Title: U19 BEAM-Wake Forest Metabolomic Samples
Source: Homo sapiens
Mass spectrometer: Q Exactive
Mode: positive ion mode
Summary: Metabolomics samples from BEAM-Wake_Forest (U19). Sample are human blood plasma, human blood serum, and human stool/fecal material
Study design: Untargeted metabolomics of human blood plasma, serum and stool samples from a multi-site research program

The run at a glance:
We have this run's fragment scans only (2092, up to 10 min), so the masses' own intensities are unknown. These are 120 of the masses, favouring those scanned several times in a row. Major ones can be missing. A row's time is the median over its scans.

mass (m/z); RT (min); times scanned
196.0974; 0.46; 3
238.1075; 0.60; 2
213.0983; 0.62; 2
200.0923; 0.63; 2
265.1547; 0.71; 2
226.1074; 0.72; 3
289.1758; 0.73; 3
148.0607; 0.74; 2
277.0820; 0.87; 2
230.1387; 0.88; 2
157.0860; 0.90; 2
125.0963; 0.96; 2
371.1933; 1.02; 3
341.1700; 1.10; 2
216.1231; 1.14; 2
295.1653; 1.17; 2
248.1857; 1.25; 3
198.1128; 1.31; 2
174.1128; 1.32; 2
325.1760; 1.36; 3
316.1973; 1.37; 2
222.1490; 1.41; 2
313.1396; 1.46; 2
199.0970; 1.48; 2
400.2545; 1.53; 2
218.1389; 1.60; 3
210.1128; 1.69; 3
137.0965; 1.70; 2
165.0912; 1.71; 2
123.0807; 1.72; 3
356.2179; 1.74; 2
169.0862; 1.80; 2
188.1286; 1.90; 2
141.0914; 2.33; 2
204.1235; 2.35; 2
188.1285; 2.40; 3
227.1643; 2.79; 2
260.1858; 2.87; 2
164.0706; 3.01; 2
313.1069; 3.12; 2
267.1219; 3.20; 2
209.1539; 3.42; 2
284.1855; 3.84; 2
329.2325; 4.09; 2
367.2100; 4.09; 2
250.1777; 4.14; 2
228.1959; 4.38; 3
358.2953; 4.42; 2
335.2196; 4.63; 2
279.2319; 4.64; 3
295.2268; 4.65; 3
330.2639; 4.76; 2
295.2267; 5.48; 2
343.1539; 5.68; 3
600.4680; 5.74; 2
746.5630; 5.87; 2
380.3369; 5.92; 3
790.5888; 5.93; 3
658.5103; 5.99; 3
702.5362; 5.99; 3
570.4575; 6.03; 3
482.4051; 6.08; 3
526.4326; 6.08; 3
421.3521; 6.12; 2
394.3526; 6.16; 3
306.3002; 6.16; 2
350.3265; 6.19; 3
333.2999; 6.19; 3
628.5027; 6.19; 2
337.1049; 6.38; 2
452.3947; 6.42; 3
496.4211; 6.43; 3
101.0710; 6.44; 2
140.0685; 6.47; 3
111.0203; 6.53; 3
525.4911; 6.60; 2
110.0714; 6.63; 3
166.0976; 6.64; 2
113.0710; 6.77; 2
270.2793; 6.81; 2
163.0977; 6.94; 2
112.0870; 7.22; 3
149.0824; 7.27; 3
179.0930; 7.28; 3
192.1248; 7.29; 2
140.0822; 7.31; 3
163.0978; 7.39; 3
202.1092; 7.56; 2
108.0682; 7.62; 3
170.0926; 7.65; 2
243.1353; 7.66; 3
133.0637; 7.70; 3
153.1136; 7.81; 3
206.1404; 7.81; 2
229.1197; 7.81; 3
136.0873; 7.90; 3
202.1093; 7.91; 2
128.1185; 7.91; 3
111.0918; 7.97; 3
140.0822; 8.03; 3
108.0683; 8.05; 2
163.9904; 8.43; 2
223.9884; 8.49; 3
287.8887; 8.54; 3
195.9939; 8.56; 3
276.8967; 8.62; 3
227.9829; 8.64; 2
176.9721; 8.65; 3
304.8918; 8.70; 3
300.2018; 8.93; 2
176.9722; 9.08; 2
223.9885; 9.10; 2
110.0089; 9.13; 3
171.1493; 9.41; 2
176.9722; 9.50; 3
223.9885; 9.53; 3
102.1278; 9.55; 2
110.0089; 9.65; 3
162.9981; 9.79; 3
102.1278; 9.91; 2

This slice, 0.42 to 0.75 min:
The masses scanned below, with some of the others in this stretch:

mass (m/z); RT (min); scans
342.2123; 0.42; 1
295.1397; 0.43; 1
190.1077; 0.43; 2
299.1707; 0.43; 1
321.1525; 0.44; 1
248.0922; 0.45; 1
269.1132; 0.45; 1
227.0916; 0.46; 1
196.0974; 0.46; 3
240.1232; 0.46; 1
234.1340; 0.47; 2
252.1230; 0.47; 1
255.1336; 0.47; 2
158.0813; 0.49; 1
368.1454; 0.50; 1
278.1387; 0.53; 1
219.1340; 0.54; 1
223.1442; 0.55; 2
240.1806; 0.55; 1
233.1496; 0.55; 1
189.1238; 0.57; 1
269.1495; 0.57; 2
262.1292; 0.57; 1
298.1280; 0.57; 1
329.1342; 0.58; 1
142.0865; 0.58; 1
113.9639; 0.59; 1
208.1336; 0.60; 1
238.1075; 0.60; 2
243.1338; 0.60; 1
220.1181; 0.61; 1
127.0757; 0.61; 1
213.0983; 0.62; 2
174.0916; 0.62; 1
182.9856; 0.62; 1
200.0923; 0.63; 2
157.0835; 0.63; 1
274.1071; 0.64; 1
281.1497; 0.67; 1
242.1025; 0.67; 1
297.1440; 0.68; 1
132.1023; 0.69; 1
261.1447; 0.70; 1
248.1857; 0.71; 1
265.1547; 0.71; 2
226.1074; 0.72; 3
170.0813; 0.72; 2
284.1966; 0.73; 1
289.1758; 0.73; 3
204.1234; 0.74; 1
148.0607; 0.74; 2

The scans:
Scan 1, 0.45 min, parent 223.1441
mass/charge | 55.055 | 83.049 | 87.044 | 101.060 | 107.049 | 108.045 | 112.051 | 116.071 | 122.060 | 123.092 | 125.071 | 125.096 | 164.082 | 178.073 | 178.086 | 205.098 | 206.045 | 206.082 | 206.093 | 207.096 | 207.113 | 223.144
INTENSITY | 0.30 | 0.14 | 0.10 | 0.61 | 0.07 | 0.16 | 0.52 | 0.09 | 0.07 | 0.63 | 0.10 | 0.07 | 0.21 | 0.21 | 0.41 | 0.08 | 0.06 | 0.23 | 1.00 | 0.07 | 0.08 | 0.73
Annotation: The ion is C12H19N2O2+.
Peak formulas, by exact mass:
55.055: C4H7+
83.049: C5H7O+
87.044: C4H7O2+
101.060: C5H9O2+
107.049: C7H7O+
108.045: C6H6NO+
116.071: C5H10NO2+
122.060: C7H8NO+
123.092: C7H11N2+
125.071: C6H9N2O+ loss of C6H10O
125.096: C8H13O+ loss of C4H6N2O
178.086: C10H12NO2+ loss of C2H7N
207.113: C11H15N2O2+ loss of CH4
223.144: C12H19N2O2+ precursor

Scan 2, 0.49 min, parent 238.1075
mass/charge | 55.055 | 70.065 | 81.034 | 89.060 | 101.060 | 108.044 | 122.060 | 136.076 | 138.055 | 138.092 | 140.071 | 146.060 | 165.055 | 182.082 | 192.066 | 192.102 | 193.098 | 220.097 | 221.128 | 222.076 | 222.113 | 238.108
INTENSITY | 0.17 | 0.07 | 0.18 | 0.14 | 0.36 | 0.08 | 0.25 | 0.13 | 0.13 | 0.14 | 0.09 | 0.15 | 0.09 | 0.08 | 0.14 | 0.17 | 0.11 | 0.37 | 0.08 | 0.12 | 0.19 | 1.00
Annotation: Likely formula C12H15NO4 ([M+H]+, ion C12H16NO4+).
Peak formulas, by exact mass:
55.055: C4H7+
70.065: C4H8N+
81.034: C5H5O+
89.060: C4H9O2+
101.060: C5H9O2+
108.044: C6H6NO+
122.060: C7H8NO+
136.076: C8H10NO+
138.055: C7H8NO2+
138.092: C8H12NO+
140.071: C7H10NO2+ loss of C5H6O2
146.060: C9H8NO+ loss of C3H8O3
165.055: C9H9O3+ loss of C3H7NO
182.082: C9H12NO3+ loss of C3H4O
192.066: C10H10NO3+ loss of C2H6O
192.102: C11H14NO2+ loss of CH2O2
220.097: C12H14NO3+ loss of H2O
222.076: C11H12NO4+ loss of CH4
238.108: C12H16NO4+ precursor

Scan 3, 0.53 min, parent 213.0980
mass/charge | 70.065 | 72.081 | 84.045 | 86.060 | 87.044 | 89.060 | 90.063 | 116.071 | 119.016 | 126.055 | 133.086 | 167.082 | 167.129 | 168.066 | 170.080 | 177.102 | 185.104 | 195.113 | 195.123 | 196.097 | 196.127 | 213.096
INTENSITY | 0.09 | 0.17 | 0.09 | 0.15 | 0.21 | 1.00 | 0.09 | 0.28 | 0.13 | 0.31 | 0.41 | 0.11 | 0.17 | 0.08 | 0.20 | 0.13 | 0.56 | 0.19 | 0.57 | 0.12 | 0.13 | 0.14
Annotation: [M+H]+ of C8H12N4O3; best candidate, uncertain: CN(C=O)c1c(N)n(C)c(=O)n(C)c1=O. This scan alone may not settle the call.
Peak formulas, by exact mass:
70.065: C4H8N+
72.081: C4H10N+
84.045: C4H6NO+
86.060: C4H8NO+
87.044: C4H7O2+
89.060: C4H9O2+
116.071: C5H10NO2+ loss of C3H3N3O
126.055: C6H8NO2+ loss of C2H5N3O
170.080: C6H10N4O2+•
185.104: C7H13N4O2+ loss of CO
Ranked candidates for C8H12N4O3 [M+H]+:
CN(C=O)c1c(N)n(C)c(=O)n(C)c1=O: 0.57
not listed: 0.43

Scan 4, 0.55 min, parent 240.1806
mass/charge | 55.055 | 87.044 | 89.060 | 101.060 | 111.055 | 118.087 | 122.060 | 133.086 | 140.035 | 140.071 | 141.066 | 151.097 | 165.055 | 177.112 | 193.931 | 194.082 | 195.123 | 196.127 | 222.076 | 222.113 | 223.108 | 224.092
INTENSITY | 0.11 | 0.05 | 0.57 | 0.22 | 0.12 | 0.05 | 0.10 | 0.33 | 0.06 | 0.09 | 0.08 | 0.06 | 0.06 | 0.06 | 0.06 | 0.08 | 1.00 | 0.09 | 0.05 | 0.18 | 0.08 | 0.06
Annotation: Best ion formula, uncertain: C10H26NO5+.
Peak formulas, by exact mass:
55.055: C4H7+
87.044: C4H7O2+
89.060: C4H9O2+
101.060: C5H9O2+
151.097: C6H15O4+ loss of C4H11NO
177.112: C8H17O4+
195.123: C8H19O5+ loss of C2H7N
Ranked candidates for C10H22O5 [M+NH4]+:
3,6,9,12-Tetraoxatetradecan-1-ol, CCOCCOCCOCCOCCO: 0.11
not listed: 0.89

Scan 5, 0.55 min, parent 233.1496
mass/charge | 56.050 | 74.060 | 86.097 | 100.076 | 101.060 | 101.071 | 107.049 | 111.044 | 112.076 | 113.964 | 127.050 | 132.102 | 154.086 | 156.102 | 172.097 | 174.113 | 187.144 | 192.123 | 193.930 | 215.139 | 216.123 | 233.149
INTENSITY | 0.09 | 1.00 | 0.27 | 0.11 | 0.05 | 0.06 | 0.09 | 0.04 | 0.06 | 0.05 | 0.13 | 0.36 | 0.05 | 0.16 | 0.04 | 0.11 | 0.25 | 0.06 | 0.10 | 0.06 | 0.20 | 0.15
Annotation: Likely formula C10H20N2O4 ([M+H]+, ion C10H21N2O4+).
Peak formulas, by exact mass:
56.050: C3H6N+
74.060: C3H8NO+
86.097: C5H12N+
100.076: C5H10NO+
101.060: C5H9O2+
101.071: C4H9N2O+
107.049: C7H7O+
111.044: C6H7O2+
112.076: C6H10NO+
127.050: C5H7N2O2+
132.102: C6H14NO2+
154.086: C8H12NO2+
156.102: C8H14NO2+ loss of C2H7NO2
172.097: C8H14NO3+ loss of C2H7NO
174.113: C8H16NO3+ loss of C2H5NO
187.144: C9H19N2O2+ loss of CH2O2
192.123: C8H18NO4+ loss of C2H3N
215.139: C10H19N2O3+ loss of H2O
216.123: C10H18NO4+ loss of NH3
233.149: C10H21N2O4+ precursor

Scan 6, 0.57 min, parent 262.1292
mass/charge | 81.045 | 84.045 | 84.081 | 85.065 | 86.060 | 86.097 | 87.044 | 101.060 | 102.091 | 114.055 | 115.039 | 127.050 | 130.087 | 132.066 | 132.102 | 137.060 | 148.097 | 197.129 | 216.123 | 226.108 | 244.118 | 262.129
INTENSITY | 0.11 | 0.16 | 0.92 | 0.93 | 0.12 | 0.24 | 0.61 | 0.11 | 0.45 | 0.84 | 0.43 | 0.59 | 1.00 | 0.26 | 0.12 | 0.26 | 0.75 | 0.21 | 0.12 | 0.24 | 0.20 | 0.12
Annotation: Likely formula C11H19NO6 ([M+H]+, ion C11H20NO6+). Likely class: Carboxylic acids and derivatives.
Peak formulas, by exact mass:
84.045: C4H6NO+
84.081: C5H10N+
85.065: C5H9O+
86.060: C4H8NO+
86.097: C5H12N+
87.044: C4H7O2+
101.060: C5H9O2+
102.091: C5H12NO+
114.055: C5H8NO2+
115.039: C5H7O3+
130.087: C6H12NO2+
132.066: C5H10NO3+
132.102: C6H14NO2+
137.060: C8H9O2+
148.097: C6H14NO3+
216.123: C10H18NO4+ loss of CH2O2
226.108: C11H16NO4+ loss of 2 H2O
244.118: C11H18NO5+ loss of H2O
262.129: C11H20NO6+ precursor

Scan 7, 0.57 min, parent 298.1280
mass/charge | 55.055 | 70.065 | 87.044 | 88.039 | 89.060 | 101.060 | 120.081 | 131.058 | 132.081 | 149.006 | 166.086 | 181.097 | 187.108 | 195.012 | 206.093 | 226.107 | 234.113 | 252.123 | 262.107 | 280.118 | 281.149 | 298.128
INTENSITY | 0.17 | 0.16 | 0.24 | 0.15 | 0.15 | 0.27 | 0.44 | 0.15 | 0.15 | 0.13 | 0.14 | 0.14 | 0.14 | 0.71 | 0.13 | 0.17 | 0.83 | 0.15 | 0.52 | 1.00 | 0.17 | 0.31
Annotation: Best ion formula, uncertain: C14H20NO6+.
Peak formulas, by exact mass:
55.055: C4H7+
70.065: C4H8N+
87.044: C4H7O2+
88.039: C3H6NO2+
89.060: C4H9O2+
101.060: C5H9O2+
120.081: C8H10N+
132.081: C9H10N+
166.086: C9H12NO2+
226.107: C11H16NO4+ loss of C3H4O2
234.113: C13H16NO3+ loss of CH2O2 + H2O
252.123: C13H18NO4+ loss of CH2O2
262.107: C14H16NO4+ loss of 2 H2O
280.118: C14H18NO5+ loss of H2O
298.128: C14H20NO6+ precursor

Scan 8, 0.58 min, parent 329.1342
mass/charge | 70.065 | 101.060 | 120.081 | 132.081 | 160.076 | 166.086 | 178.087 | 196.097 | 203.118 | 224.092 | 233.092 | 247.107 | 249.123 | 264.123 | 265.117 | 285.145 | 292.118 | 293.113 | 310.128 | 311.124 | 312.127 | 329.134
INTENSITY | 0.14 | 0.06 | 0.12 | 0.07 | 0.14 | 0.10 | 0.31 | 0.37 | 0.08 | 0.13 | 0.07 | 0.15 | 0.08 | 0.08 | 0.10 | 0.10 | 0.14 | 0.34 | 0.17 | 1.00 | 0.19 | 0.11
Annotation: Likely formula C14H20N2O7 ([M+H]+, ion C14H21N2O7+).
Peak formulas, by exact mass:
70.065: C4H8N+
101.060: C5H9O2+
120.081: C8H10N+
132.081: C9H10N+
160.076: C10H10NO+
166.086: C9H12NO2+
178.087: C10H12NO2+
196.097: C10H14NO3+
203.118: C12H15N2O+
224.092: C11H14NO4+
233.092: C12H13N2O3+
247.107: C13H15N2O3+
249.123: C13H17N2O3+ loss of CH4O4
285.145: C13H21N2O5+ loss of CO2
293.113: C14H17N2O5+ loss of 2 H2O
311.124: C14H19N2O6+ loss of H2O
329.134: C14H21N2O7+ precursor

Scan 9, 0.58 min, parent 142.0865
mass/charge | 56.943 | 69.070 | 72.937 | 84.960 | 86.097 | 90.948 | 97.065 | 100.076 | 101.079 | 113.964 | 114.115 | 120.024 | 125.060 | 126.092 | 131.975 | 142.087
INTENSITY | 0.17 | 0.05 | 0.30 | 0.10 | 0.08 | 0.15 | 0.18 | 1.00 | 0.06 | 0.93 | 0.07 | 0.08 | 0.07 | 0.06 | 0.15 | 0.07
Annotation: Likely formula C7H11NO2 ([M+H]+, ion C7H12NO2+). Some main peaks are unassigned, so the spectrum may be mixed.

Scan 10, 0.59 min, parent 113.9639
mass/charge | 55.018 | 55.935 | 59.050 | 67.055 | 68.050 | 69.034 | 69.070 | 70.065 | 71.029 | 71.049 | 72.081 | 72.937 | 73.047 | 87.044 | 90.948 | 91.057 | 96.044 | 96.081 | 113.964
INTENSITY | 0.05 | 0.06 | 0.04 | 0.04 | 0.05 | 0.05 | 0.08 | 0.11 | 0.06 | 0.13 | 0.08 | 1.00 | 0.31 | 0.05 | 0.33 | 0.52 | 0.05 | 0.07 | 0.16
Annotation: Probably not a sample metabolite as such: iron adduct ion, FeC2H4NO+.

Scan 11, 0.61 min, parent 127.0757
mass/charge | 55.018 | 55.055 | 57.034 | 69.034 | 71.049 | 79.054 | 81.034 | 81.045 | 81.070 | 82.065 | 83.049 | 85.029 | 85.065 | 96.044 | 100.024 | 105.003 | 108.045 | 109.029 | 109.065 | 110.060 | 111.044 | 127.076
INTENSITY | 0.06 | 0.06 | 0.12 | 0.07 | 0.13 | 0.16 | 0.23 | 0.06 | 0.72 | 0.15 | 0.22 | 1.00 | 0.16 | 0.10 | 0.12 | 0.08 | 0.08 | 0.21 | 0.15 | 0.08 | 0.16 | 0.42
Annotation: Likely formula C7H10O2 ([M+H]+, ion C7H11O2+).
Peak formulas, by exact mass:
55.018: C3H3O+ loss of C4H8O
55.055: C4H7+ loss of C3H4O2
57.034: C3H5O+ loss of C4H6O
69.034: C4H5O+ loss of C3H6O
71.049: C4H7O+ loss of C3H4O
79.054: C6H7+ loss of CH4O2
81.034: C5H5O+ loss of C2H6O
81.070: C6H9+ loss of CH2O2
83.049: C5H7O+ loss of C2H4O
85.029: C4H5O2+ loss of C3H6
85.065: C5H9O+ loss of C2H2O
109.065: C7H9O+ loss of H2O
111.044: C6H7O2+ loss of CH4
127.076: C7H11O2+ precursor
Ranked candidates for C7H10O2 [M+H]+:
2-oxohept-3-enal, CCCC=CC(=O)C=O: 0.04
5-propylfuran-3-one, CCCC1=CC(=O)CO1: 0.04
2-propylbut-2-enedial, CCCC(C=O)=CC=O: 0.04
4-oxohept-2-enal, CCCC(=O)C=CC=O: 0.04
not listed: 0.84

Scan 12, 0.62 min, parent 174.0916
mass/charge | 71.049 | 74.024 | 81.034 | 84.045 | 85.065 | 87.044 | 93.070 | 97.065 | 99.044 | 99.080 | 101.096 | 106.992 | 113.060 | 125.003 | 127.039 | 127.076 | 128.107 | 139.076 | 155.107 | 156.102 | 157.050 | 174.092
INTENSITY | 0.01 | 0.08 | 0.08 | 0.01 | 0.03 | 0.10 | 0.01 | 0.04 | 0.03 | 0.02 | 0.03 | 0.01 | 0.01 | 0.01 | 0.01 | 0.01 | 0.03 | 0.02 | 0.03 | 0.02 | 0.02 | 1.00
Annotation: Best ion formula, uncertain: C11H12NO+. This scan alone may not settle the call.

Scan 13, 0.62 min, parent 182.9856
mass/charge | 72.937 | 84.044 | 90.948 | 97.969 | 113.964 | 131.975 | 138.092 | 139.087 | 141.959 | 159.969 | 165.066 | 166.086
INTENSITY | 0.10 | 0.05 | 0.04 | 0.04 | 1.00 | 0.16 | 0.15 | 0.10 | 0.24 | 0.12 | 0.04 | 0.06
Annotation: Likely inorganic or metal-containing ion.

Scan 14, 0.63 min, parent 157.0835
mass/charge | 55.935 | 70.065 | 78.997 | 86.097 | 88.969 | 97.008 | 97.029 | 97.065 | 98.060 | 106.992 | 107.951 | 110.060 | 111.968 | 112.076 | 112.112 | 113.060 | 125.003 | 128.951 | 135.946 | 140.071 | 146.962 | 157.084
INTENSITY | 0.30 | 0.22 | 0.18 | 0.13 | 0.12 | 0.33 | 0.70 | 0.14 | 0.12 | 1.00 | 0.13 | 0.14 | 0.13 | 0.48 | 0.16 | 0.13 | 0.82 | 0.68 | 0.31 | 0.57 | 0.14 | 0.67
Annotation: Fragments with one fitting formula: 113.060 C6H9O2+, 112.076 C6H10NO+, 110.060 C6H8NO+, 98.060 C5H8NO+, 97.029 C5H5O2+. No confident formula. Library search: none.

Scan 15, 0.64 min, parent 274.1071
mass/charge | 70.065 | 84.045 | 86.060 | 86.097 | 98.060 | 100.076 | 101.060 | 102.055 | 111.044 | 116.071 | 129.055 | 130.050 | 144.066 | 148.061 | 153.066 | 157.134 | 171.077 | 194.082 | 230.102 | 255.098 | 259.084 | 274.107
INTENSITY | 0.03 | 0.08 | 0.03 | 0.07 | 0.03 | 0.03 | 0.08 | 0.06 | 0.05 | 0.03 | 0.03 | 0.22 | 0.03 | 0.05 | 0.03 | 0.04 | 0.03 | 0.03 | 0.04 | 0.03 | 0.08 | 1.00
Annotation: Best ion formula, uncertain: C15H16NO4+.
Peak formulas, by exact mass:
70.065: C4H8N+
84.045: C4H6NO+
86.060: C4H8NO+
98.060: C5H8NO+
100.076: C5H10NO+
101.060: C5H9O2+
102.055: C4H8NO2+
111.044: C6H7O2+
116.071: C5H10NO2+
129.055: C6H9O3+
130.050: C5H8NO3+
144.066: C6H10NO3+
148.061: C5H10NO4+
194.082: C10H12NO3+ loss of C5H4O
259.084: C14H13NO4+•
274.107: C15H16NO4+ precursor

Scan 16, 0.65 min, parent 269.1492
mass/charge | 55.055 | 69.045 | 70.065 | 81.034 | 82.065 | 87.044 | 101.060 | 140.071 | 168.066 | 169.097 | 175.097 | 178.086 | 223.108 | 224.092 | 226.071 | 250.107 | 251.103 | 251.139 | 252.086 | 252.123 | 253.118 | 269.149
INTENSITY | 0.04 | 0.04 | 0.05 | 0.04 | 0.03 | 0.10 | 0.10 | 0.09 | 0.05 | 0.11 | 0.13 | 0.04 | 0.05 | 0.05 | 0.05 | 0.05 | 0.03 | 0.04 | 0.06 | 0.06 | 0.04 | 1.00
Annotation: Likely formula C13H20N2O4 ([M+H]+, ion C13H21N2O4+). This scan alone may not settle the call.
Peak formulas, by exact mass:
55.055: C4H7+
69.045: C3H5N2+
70.065: C4H8N+
81.034: C5H5O+
82.065: C5H8N+
87.044: C4H7O2+
101.060: C5H9O2+
140.071: C7H10NO2+
168.066: C8H10NO3+
169.097: C8H13N2O2+
175.097: C8H15O4+ loss of C5H6N2
178.086: C10H12NO2+ loss of C3H9NO2
223.108: C11H15N2O3+ loss of C2H6O
224.092: C11H14NO4+ loss of C2H7N
251.139: C13H19N2O3+ loss of H2O
252.123: C13H18NO4+ loss of NH3
253.118: C12H17N2O4+ loss of CH4
269.149: C13H21N2O4+ precursor

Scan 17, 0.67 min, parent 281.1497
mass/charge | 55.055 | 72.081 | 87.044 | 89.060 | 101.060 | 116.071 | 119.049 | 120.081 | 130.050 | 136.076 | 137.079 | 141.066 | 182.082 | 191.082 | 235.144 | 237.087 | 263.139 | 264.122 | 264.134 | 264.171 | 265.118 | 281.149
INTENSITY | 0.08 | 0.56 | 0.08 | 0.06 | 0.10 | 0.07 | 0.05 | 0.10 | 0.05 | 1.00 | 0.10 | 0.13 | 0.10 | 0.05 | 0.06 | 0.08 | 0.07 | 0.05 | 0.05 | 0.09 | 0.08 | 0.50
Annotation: Likely Tyrosyl-Valine, CC(C)C(NC(=O)C(N)Cc1ccc(O)cc1)C(=O)O or a close isomer (C14H20N2O4, [M+H]+). Likely class: Carboxylic acids and derivatives.
Peak formulas, by exact mass:
55.055: C4H7+
72.081: C4H10N+
87.044: C4H7O2+
101.060: C5H9O2+
116.071: C5H10NO2+
119.049: C8H7O+
120.081: C8H10N+
130.050: C5H8NO3+
136.076: C8H10NO+
141.066: C6H9N2O2+
182.082: C9H12NO3+ loss of C5H9NO
191.082: C10H11N2O2+ loss of C4H10O2
235.144: C13H19N2O2+ loss of CH2O2
237.087: C11H13N2O4+ loss of C3H8
263.139: C14H19N2O3+ loss of H2O
264.122: C14H18NO4+ loss of NH3
265.118: C13H17N2O4+ loss of CH4
281.149: C14H21N2O4+ precursor
Ranked candidates for C14H20N2O4 [M+H]+:
Tyrosyl-Valine, CC(C)C(NC(=O)C(N)Cc1ccc(O)cc1)C(=O)O: 0.43
not listed: 0.57

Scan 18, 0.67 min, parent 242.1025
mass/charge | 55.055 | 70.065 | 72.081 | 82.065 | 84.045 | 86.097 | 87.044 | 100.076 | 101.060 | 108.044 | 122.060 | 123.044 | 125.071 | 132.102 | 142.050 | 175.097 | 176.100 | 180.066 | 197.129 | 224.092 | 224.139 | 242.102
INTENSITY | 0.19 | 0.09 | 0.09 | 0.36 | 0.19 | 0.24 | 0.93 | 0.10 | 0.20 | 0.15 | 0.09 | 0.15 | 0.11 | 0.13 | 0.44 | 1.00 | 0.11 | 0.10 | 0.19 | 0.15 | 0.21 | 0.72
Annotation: Best ion formula, uncertain: C11H16NO5+.
Peak formulas, by exact mass:
55.055: C4H7+
70.065: C4H8N+
72.081: C4H10N+
82.065: C5H8N+
84.045: C4H6NO+
86.097: C5H12N+
87.044: C4H7O2+
100.076: C5H10NO+
101.060: C5H9O2+
108.044: C6H6NO+
122.060: C7H8NO+
123.044: C7H7O2+
142.050: C6H8NO3+
175.097: C8H15O4+ loss of C3HNO
180.066: C9H10NO3+ loss of C2H6O2
224.092: C11H14NO4+ loss of H2O
242.102: C11H16NO5+ precursor

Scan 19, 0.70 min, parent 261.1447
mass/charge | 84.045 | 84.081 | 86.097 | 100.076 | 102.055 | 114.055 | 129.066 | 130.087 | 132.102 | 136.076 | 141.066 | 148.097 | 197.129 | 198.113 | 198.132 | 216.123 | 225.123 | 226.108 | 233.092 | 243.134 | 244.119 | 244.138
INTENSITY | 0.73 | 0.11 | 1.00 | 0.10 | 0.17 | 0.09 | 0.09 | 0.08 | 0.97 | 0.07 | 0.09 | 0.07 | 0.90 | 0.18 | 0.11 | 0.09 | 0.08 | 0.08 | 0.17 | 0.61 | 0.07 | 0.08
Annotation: Likely formula C11H20N2O5 ([M+H]+, ion C11H21N2O5+). Likely class: Carboxylic acids and derivatives.
Peak formulas, by exact mass:
84.045: C4H6NO+
84.081: C5H10N+
86.097: C5H12N+
100.076: C5H10NO+
102.055: C4H8NO2+
114.055: C5H8NO2+
129.066: C5H9N2O2+
130.087: C6H12NO2+
132.102: C6H14NO2+
136.076: C8H10NO+
141.066: C6H9N2O2+
148.097: C6H14NO3+
197.129: C10H17N2O2+ loss of CH2O2 + H2O
198.113: C10H16NO3+ loss of CH5NO2
216.123: C10H18NO4+ loss of CH3NO
225.123: C11H17N2O3+ loss of 2 H2O
226.108: C11H16NO4+ loss of H2O + NH3
243.134: C11H19N2O4+ loss of H2O
244.119: C11H18NO5+ loss of NH3
Ranked candidates for C11H20N2O5 [M+H]+:
glutamylisoleucine, CCC(C)C(NC(=O)C(N)CCC(=O)O)C(=O)O: 0.43
Glu-Leu, CC(C)CC(NC(=O)C(N)CCC(=O)O)C(=O)O: 0.03
gamma-Glu-Ile, CCC(C)C(NC(=O)CCC(N)C(=O)O)C(=O)O: 0.03
not listed: 0.51

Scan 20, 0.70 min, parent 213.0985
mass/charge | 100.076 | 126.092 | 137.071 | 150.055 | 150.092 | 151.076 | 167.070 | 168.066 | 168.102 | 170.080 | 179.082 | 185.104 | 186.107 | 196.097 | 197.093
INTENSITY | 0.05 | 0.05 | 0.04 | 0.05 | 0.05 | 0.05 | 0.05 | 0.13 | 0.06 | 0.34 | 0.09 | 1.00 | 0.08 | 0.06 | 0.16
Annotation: Likely formula C8H12N4O3 ([M+H]+, ion C8H13N4O3+).
Peak formulas, by exact mass:
100.076: C5H10NO+
126.092: C7H12NO+ loss of CHN3O2
137.071: C7H9N2O+ loss of CH4N2O2
170.080: C6H10N4O2+•
185.104: C7H13N4O2+ loss of CO
Ranked candidates for C8H12N4O3 [M+H]+:
CN(C=O)c1c(N)n(C)c(=O)n(C)c1=O: 0.48
not listed: 0.52

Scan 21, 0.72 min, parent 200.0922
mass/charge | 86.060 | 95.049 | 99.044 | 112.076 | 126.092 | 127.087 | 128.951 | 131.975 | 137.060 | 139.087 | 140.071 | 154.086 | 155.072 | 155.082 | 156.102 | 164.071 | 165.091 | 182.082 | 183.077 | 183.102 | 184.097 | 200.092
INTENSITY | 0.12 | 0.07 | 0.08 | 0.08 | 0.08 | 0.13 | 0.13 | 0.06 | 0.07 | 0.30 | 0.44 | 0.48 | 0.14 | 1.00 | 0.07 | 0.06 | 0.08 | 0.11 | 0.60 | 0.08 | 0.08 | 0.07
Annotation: The ion is C9H14NO4+. This scan alone may not settle the call. Some main peaks are unassigned, so the spectrum may be mixed.

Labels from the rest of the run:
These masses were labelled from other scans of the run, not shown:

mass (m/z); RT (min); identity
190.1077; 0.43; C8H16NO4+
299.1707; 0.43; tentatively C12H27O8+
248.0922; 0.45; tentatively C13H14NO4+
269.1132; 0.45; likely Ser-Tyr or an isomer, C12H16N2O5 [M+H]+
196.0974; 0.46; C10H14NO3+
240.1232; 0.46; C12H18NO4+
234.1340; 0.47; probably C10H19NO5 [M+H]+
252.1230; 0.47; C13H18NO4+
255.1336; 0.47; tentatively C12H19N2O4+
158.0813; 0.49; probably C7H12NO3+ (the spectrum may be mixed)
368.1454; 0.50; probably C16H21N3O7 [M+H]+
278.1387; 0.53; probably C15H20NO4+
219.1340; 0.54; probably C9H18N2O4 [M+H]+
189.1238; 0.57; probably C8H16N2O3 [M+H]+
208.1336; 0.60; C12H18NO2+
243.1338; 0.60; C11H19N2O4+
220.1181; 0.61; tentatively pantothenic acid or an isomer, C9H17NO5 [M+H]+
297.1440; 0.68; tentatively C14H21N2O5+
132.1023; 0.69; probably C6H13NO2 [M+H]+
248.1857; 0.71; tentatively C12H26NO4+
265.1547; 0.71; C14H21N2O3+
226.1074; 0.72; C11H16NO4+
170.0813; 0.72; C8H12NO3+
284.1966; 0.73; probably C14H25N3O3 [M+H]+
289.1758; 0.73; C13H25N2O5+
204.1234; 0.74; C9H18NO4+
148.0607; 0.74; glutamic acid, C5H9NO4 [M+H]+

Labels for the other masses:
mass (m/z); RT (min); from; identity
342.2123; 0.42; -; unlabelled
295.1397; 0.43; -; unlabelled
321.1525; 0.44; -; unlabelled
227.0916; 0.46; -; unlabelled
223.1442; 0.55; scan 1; C12H19N2O2+
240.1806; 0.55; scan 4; tentatively C10H26NO5+
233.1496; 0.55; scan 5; probably C10H20N2O4 [M+H]+
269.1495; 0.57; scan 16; probably C13H20N2O4 [M+H]+
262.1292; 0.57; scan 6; probably C11H19NO6 [M+H]+
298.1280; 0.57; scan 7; tentatively C14H20NO6+
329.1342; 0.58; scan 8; probably C14H20N2O7 [M+H]+
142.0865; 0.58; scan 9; probably C7H11NO2 [M+H]+ (the spectrum may be mixed)
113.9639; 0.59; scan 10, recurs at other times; probably an iron adduct ion (perhaps background, or a peak's tail)
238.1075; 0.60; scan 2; probably C12H15NO4 [M+H]+
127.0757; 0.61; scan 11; probably C7H10O2 [M+H]+
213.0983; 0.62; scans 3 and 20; tentatively CN(C=O)c1c(N)n(C)c(=O)n(C)c1=O, C8H12N4O3 [M+H]+
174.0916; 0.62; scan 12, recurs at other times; tentatively C11H12NO+ (perhaps background, or a peak's tail)
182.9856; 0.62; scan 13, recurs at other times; probably an inorganic or metal-containing ion (perhaps background, or a peak's tail)
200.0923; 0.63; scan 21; probably C9H14NO4+ (the spectrum may be mixed)
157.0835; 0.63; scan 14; unlabelled
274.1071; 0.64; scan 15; tentatively C15H16NO4+
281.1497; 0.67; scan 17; likely Tyrosyl-Valine or an isomer, C14H20N2O4 [M+H]+
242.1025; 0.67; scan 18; tentatively C11H16NO5+
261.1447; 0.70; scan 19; probably C11H20N2O5 [M+H]+